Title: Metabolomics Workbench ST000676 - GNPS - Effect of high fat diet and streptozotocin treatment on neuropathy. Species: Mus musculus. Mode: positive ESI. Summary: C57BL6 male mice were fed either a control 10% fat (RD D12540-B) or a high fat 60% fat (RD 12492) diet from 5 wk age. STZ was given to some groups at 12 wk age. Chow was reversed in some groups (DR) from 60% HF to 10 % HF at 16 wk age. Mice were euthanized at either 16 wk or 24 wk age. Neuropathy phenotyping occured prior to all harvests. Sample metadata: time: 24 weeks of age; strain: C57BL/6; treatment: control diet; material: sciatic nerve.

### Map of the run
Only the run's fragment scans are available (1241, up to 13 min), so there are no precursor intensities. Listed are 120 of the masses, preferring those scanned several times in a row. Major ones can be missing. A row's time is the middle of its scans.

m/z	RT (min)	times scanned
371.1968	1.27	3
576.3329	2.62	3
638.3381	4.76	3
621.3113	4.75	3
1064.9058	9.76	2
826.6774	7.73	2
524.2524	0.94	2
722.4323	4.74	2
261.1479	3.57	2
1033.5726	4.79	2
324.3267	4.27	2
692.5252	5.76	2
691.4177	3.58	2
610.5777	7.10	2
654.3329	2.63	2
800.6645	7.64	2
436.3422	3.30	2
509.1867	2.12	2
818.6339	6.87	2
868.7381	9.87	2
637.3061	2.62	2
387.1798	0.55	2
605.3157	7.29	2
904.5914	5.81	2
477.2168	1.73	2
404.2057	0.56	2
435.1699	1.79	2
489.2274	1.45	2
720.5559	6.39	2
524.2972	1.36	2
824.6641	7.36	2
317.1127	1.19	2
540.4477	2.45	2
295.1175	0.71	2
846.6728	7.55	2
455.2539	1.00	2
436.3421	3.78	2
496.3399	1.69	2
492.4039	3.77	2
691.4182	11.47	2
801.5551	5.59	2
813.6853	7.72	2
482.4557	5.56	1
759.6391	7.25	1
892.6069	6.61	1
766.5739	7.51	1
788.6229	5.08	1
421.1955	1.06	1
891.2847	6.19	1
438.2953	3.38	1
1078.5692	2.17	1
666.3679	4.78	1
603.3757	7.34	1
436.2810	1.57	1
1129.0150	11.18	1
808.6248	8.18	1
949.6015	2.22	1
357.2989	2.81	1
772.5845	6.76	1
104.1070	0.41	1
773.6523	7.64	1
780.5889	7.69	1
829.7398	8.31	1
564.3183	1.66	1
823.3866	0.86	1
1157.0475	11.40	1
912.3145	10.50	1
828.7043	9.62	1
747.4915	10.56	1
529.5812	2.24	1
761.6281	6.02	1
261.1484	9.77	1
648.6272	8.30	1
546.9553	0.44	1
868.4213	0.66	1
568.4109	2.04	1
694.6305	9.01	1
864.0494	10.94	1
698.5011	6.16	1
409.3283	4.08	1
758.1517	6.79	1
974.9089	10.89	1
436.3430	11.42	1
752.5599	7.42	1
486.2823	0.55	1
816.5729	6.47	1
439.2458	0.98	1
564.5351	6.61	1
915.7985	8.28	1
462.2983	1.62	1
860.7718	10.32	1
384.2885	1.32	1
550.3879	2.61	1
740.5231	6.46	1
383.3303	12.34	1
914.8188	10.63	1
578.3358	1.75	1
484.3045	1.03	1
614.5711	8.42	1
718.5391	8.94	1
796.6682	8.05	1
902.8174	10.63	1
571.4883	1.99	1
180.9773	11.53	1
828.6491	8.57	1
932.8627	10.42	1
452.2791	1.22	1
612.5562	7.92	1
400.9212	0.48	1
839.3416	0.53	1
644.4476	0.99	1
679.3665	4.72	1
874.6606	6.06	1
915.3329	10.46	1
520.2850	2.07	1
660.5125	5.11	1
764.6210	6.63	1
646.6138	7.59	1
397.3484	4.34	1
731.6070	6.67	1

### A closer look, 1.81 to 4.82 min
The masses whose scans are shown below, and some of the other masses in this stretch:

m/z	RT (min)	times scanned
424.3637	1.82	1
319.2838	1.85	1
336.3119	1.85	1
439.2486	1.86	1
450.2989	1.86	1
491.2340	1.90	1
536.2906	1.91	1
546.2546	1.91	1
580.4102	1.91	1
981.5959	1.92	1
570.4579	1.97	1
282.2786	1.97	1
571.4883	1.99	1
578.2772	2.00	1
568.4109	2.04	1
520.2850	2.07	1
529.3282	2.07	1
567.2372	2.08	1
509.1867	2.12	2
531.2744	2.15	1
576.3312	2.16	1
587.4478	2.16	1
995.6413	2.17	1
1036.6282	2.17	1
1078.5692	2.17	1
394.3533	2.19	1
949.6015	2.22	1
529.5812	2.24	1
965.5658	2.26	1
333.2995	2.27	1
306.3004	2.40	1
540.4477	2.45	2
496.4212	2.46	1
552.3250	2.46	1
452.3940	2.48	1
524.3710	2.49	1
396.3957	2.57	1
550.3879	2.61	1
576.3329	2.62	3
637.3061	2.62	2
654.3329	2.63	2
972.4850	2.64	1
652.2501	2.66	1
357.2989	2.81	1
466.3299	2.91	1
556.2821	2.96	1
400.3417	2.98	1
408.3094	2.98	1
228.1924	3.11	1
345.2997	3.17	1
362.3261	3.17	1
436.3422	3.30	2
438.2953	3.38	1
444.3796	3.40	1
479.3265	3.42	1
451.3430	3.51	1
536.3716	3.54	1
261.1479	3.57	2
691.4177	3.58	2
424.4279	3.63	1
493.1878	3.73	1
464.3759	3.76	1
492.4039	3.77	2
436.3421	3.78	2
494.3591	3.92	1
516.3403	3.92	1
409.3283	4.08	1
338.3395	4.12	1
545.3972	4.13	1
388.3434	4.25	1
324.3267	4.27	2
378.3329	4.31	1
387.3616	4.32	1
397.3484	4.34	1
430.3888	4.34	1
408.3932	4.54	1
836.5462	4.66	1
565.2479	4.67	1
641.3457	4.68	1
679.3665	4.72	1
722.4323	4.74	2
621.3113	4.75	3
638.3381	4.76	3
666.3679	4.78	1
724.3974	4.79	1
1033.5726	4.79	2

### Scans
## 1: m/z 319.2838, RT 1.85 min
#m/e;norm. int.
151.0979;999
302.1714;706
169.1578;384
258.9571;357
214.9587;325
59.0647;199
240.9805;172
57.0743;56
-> Ion formula probably C18H39O4+. A better scan would help confirm this.

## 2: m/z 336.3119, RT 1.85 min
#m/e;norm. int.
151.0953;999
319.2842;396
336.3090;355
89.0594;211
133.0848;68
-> Precursor loses NH3 to 319.2842. Likely Triethylene Glycol Monododecyl Ether, CCCCCCCCCCCCOCCOCCOCCO or a close isomer (C18H38O4, [M+NH4]+). Estimated probability 0.80. Class: Organooxygen compounds.

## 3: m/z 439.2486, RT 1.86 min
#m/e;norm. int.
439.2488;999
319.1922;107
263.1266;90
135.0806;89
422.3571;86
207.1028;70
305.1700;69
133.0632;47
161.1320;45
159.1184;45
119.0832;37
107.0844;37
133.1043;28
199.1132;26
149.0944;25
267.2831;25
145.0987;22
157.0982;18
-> Low-mass fragments fit 161.1320 C12H17+, 135.0806 C9H11O+.

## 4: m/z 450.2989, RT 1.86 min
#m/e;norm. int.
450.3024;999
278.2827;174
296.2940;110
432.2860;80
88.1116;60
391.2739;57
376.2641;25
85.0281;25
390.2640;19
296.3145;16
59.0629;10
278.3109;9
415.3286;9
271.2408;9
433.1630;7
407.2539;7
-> Precursor loses H2O to 432.2860. Low-mass fragments fit 88.1116 C5H14N+, 85.0281 C4H5O2+.

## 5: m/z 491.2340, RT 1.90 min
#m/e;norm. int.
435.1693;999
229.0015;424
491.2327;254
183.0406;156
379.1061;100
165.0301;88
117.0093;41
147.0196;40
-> Precursor loses C4H8 to 435.1693. Ion formula probably C23H41O7P2+. Estimated probability 0.59. Class: Benzene and substituted derivatives.

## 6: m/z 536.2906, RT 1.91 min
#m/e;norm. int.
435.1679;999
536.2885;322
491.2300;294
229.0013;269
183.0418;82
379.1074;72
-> Precursor loses C2H7N to 491.2300.

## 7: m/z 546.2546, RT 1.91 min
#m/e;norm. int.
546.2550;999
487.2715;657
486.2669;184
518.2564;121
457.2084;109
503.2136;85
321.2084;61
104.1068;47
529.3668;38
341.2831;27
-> Precursor loses CO to 518.2564. Low-mass fragments fit 104.1068 C5H14NO+.

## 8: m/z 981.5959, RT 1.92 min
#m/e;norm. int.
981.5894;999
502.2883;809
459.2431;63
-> Ion formula probably C46H92N2NaO14P2+. Estimated probability 0.73. Class: Glycerophospholipids.

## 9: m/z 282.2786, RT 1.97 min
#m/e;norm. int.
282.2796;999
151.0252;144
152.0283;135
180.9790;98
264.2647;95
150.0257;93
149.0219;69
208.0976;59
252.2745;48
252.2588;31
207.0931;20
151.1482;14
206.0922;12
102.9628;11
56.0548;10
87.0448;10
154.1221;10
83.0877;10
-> Ion formula probably C18H36NO+.

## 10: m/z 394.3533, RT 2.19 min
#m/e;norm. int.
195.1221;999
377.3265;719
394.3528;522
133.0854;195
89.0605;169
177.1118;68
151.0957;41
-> Ion C21H48NO5+, likely [M+NH4]+ of C21H44O5; structure open. Estimated probability 0.95. Class: Organooxygen compounds.
Ranked candidates for C21H44O5 [M+NH4]+:
2-[2-[2-(2-tridecoxyethoxy)ethoxy]ethoxy]ethanol, CCCCCCCCCCCCCOCCOCCOCCOCCO 26%
2-[2-[2-[2-(11-methyldodecoxy)ethoxy]ethoxy]ethoxy]ethanol, CC(C)CCCCCCCCCCOCCOCCOCCOCCO 3%
none of these 71%

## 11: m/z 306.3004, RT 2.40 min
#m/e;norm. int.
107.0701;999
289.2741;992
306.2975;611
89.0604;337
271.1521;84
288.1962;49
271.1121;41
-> Ion C17H40NO3+, likely [M+NH4]+ of C17H36O3; structure open. Estimated probability 0.95. Class: Organooxygen compounds.
Ranked candidates for C17H36O3 [M+NH4]+:
2-(2-tridecoxyethoxy)ethanol, CCCCCCCCCCCCCOCCOCCO 44%
2-[2-(11-methyldodecoxy)ethoxy]ethanol, CC(C)CCCCCCCCCCOCCOCCO 3%
none of these 53%

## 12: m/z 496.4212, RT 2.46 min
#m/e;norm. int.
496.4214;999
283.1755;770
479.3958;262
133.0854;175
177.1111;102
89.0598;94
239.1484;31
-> Ion C26H58NO7+, likely [M+NH4]+ of C26H54O7; structure open. Estimated probability 0.99. Class: Organooxygen compounds.

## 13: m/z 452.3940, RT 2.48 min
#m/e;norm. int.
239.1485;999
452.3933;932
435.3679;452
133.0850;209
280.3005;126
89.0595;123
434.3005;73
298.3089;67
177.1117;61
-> Ion C24H54NO6+, likely [M+NH4]+ of C24H50O6; structure open. Estimated probability 0.97. Class: Organooxygen compounds.
Ranked candidates for C24H50O6 [M+NH4]+:
CCCCCCCCCCCCCCOCCOCCOCCOCCOCCO 43%
CCCCCCCCCCCCC(C)OCCOCCOCCOCCOCCO (in silico) 5%
none of these 52%

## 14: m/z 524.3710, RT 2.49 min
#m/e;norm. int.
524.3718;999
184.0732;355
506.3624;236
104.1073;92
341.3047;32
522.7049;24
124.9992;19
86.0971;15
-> [M+H]+ of LPC 18:0, C26H54NO7P (rule-based lipid annotation).

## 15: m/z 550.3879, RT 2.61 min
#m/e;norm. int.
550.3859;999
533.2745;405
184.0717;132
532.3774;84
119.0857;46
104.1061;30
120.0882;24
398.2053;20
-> Level 3: LPC 20:1 | C28H56NO7P | [M+H]+. Double-bond position and branching are not determined.

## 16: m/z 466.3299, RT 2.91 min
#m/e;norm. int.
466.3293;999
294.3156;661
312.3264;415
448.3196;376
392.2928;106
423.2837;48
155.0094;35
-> Ion C23H49NO6P+, likely [M+H]+ of C23H48NO6P; structure open. Estimated probability 0.98. Class: Glycerophospholipids.

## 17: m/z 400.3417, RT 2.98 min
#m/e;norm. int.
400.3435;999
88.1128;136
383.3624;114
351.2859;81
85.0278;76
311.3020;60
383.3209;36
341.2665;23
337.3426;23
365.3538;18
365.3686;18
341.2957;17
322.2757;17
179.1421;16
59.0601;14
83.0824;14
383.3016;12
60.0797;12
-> [M+H]+ of CAR 16:0, C23H45NO4 (rule-based lipid annotation).

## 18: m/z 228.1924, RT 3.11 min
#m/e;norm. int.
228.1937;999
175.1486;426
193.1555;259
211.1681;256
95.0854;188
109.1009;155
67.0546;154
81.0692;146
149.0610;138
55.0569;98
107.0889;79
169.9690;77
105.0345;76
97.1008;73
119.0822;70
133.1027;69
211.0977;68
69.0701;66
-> Precursor loses H2O + NH3 to 193.1555.

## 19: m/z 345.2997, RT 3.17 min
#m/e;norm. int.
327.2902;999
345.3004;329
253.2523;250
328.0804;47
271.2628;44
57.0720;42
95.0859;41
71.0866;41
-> Ion formula C20H41O4+; adduct and structure open. Estimated probability 1.00. Class: Glycerolipids.

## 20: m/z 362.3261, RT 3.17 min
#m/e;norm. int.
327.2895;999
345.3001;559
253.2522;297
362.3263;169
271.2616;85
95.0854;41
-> Precursor loses H2O + NH3 to 327.2895. Probably MG 17:0, C20H40O4, as [M+NH4]+. Estimated probability 0.83.

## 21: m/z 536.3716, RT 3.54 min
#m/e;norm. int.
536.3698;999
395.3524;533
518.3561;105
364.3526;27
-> [M+H]+ of LPE 22:1, C27H54NO7P (rule-based lipid annotation).

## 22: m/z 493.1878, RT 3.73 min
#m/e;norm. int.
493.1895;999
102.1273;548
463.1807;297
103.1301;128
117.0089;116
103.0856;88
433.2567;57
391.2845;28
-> Low-mass fragments fit 103.0856 C4H11N2O+, 102.1273 C6H16N+.

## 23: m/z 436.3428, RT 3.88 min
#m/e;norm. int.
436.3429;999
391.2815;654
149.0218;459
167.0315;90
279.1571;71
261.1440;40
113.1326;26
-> Ion C26H46NO4+, likely [M+NH4]+ of C26H42O4; structure open. Estimated probability 0.94. Class: Benzene and substituted derivatives.

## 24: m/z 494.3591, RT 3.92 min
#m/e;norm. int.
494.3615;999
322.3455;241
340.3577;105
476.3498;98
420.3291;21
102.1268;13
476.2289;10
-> [M+H]+ of LPE O-20:1, C25H52NO6P. Estimated probability 0.91.

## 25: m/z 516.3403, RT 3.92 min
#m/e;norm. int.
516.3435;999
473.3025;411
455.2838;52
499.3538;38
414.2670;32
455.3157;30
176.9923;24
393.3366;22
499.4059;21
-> Appears at about the same time as scan 24, and the two masses fit one molecule, C25H52NO6P, as [M+H]+ there and [M+Na]+ here. So this ion is probably C25H52NNaO6P+.

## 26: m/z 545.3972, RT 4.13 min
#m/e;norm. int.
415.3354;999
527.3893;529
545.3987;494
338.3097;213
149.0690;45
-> Ion C29H57N2O5S+, likely [M+H]+ of C29H56N2O5S; structure open. Estimated probability 0.94. Class: Fatty Acyls.
Ranked candidates for C29H56N2O5S [M+H]+:
CCCCCCCCCCCCCCCCCC(=O)SCCNC(=O)CCNC(=O)C(O)C(C)(C)CO (in silico) 17%
none of these 83%

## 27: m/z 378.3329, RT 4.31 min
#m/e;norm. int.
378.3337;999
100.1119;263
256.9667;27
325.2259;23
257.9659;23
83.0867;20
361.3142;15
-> Ion formula probably C22H45NNaO2+. Another ion of the same compound would help confirm this. Estimated probability 0.71.

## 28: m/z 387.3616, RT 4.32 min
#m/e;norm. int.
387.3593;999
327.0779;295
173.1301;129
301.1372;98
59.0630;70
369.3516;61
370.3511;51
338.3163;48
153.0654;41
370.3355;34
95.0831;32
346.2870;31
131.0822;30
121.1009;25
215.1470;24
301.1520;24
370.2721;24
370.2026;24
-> Precursor loses H2O to 369.3516. Ion formula C27H47O+; adduct and structure open. A better scan would help confirm this.

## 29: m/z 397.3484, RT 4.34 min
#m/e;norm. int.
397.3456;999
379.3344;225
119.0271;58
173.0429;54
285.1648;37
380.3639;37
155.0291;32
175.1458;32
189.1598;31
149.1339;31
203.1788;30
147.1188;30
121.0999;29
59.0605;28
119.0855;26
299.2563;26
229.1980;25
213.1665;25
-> Precursor loses H2O to 379.3344. Ion formula C28H45O+; adduct and structure open. A better scan would help confirm this.

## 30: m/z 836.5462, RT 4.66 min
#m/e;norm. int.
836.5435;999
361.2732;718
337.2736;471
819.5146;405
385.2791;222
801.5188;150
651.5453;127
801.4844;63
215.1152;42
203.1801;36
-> Ion formula C46H79NO10P+; adduct and structure open. Estimated probability 0.99. Class: Glycerophospholipids.

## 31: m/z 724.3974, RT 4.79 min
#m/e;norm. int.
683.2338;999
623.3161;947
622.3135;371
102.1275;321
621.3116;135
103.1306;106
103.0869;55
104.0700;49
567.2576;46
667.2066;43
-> Low-mass fragments fit 103.0869 C4H11N2O+, 102.1275 C6H16N+.

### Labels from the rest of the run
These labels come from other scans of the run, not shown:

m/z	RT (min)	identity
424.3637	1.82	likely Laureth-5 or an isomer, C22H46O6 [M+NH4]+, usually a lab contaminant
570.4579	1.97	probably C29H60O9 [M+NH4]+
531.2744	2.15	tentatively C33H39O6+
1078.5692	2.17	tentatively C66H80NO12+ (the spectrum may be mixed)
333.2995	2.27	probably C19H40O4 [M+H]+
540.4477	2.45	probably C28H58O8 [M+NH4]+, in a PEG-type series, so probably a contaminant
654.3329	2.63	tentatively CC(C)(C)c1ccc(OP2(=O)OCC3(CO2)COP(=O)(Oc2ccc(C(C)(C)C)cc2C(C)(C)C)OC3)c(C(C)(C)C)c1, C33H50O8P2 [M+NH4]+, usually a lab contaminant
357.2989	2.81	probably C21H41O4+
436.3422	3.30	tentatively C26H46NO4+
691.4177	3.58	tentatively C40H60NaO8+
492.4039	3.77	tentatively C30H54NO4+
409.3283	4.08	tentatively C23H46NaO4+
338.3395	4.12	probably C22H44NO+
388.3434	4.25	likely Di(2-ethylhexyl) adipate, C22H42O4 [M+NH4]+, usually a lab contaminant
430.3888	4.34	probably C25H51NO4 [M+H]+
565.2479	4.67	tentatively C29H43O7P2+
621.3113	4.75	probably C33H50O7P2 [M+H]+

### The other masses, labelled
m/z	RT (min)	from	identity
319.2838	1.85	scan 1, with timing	probably [M+H]+ of the molecule that gives 336.3119 (likely Triethylene Glycol Monododecyl Ether or an isomer), usually a lab contaminant
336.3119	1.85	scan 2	likely Triethylene Glycol Monododecyl Ether or an isomer, C18H38O4 [M+NH4]+, usually a lab contaminant
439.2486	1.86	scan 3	unassigned
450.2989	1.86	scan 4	unassigned
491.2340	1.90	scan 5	tentatively C23H41O7P2+
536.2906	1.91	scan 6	unassigned
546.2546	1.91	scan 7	unassigned
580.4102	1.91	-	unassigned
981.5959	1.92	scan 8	tentatively C46H92N2NaO14P2+
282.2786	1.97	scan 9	tentatively C18H36NO+
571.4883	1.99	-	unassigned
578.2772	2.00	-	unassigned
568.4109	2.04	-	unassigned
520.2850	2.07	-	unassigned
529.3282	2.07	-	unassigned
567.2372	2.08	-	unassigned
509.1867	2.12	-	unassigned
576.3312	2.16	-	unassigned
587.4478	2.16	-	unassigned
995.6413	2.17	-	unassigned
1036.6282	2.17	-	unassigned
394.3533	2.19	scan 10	probably C21H44O5 [M+NH4]+
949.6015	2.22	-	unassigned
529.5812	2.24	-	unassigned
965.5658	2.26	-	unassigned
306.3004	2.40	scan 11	probably C17H36O3 [M+NH4]+
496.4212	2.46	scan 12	probably C26H54O7 [M+NH4]+, in a PEG-type series, so probably a contaminant
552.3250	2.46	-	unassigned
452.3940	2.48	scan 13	probably C24H50O6 [M+NH4]+, in a PEG-type series, so probably a contaminant
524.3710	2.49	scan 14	LPC 18:0, C26H54NO7P [M+H]+
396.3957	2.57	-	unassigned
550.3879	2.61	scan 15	LPC 20:1, C28H56NO7P [M+H]+
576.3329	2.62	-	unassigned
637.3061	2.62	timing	probably [M+H]+ of the molecule that gives 654.3329 (C33H50O8P2), usually a lab contaminant
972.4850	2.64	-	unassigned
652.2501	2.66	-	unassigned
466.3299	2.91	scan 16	probably C23H48NO6P [M+H]+
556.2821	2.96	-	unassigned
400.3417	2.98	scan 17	CAR 16:0, C23H45NO4 [M+H]+
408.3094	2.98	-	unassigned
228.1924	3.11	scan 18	unassigned
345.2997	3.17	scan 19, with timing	probably [M+H]+ of the molecule that gives 362.3261 (likely MG 17:0)
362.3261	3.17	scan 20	likely MG 17:0, C20H40O4 [M+NH4]+
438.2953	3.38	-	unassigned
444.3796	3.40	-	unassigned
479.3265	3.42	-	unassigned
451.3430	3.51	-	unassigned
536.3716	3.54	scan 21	LPE 22:1, C27H54NO7P [M+H]+
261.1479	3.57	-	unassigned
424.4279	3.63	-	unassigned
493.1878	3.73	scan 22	unassigned
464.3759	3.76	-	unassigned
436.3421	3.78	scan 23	probably C26H42O4 [M+NH4]+
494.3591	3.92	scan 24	LPE O-20:1, C25H52NO6P [M+H]+
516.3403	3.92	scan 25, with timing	probably [M+Na]+ of the molecule that gives 494.3591 (LPE O-20:1)
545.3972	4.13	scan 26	probably C29H56N2O5S [M+H]+
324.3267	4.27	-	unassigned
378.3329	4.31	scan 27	tentatively C22H45NNaO2+
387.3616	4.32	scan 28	probably C27H47O+
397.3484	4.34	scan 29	probably C28H45O+
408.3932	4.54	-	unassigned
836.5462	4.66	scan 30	C46H79NO10P+
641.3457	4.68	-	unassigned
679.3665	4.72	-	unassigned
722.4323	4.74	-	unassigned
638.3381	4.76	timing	probably [M+NH4]+ of the molecule that gives 621.3113 (C33H50O7P2)
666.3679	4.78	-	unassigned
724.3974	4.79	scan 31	unassigned
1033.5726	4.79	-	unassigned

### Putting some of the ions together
- At 1.85 min, 2 masses probably come from one molecule, likely Triethylene Glycol Monododecyl Ether or an isomer (C18H38O4), usually a lab contaminant: 336.3119 [M+NH4]+ and 319.2838 [M+H]+.
- At 2.63 min, 2 masses probably come from one molecule, tentatively CC(C)(C)c1ccc(OP2(=O)OCC3(CO2)COP(=O)(Oc2ccc(C(C)(C)C)cc2C(C)(C)C)OC3)c(C(C)(C)C)c1 (C33H50O8P2), usually a lab contaminant: 654.3329 [M+NH4]+ and 637.3061 [M+H]+.
- At 3.17 min, 2 masses probably come from one molecule, likely MG 17:0 (C20H40O4): 362.3261 [M+NH4]+ and 345.2997 [M+H]+.
- At 3.92 min, 2 masses probably come from one molecule, LPE O-20:1 (C25H52NO6P): 494.3591 [M+H]+ and 516.3403 [M+Na]+.
- At 4.75 min, 2 masses probably come from one molecule, C33H50O7P2: 621.3113 [M+H]+ and 638.3381 [M+NH4]+.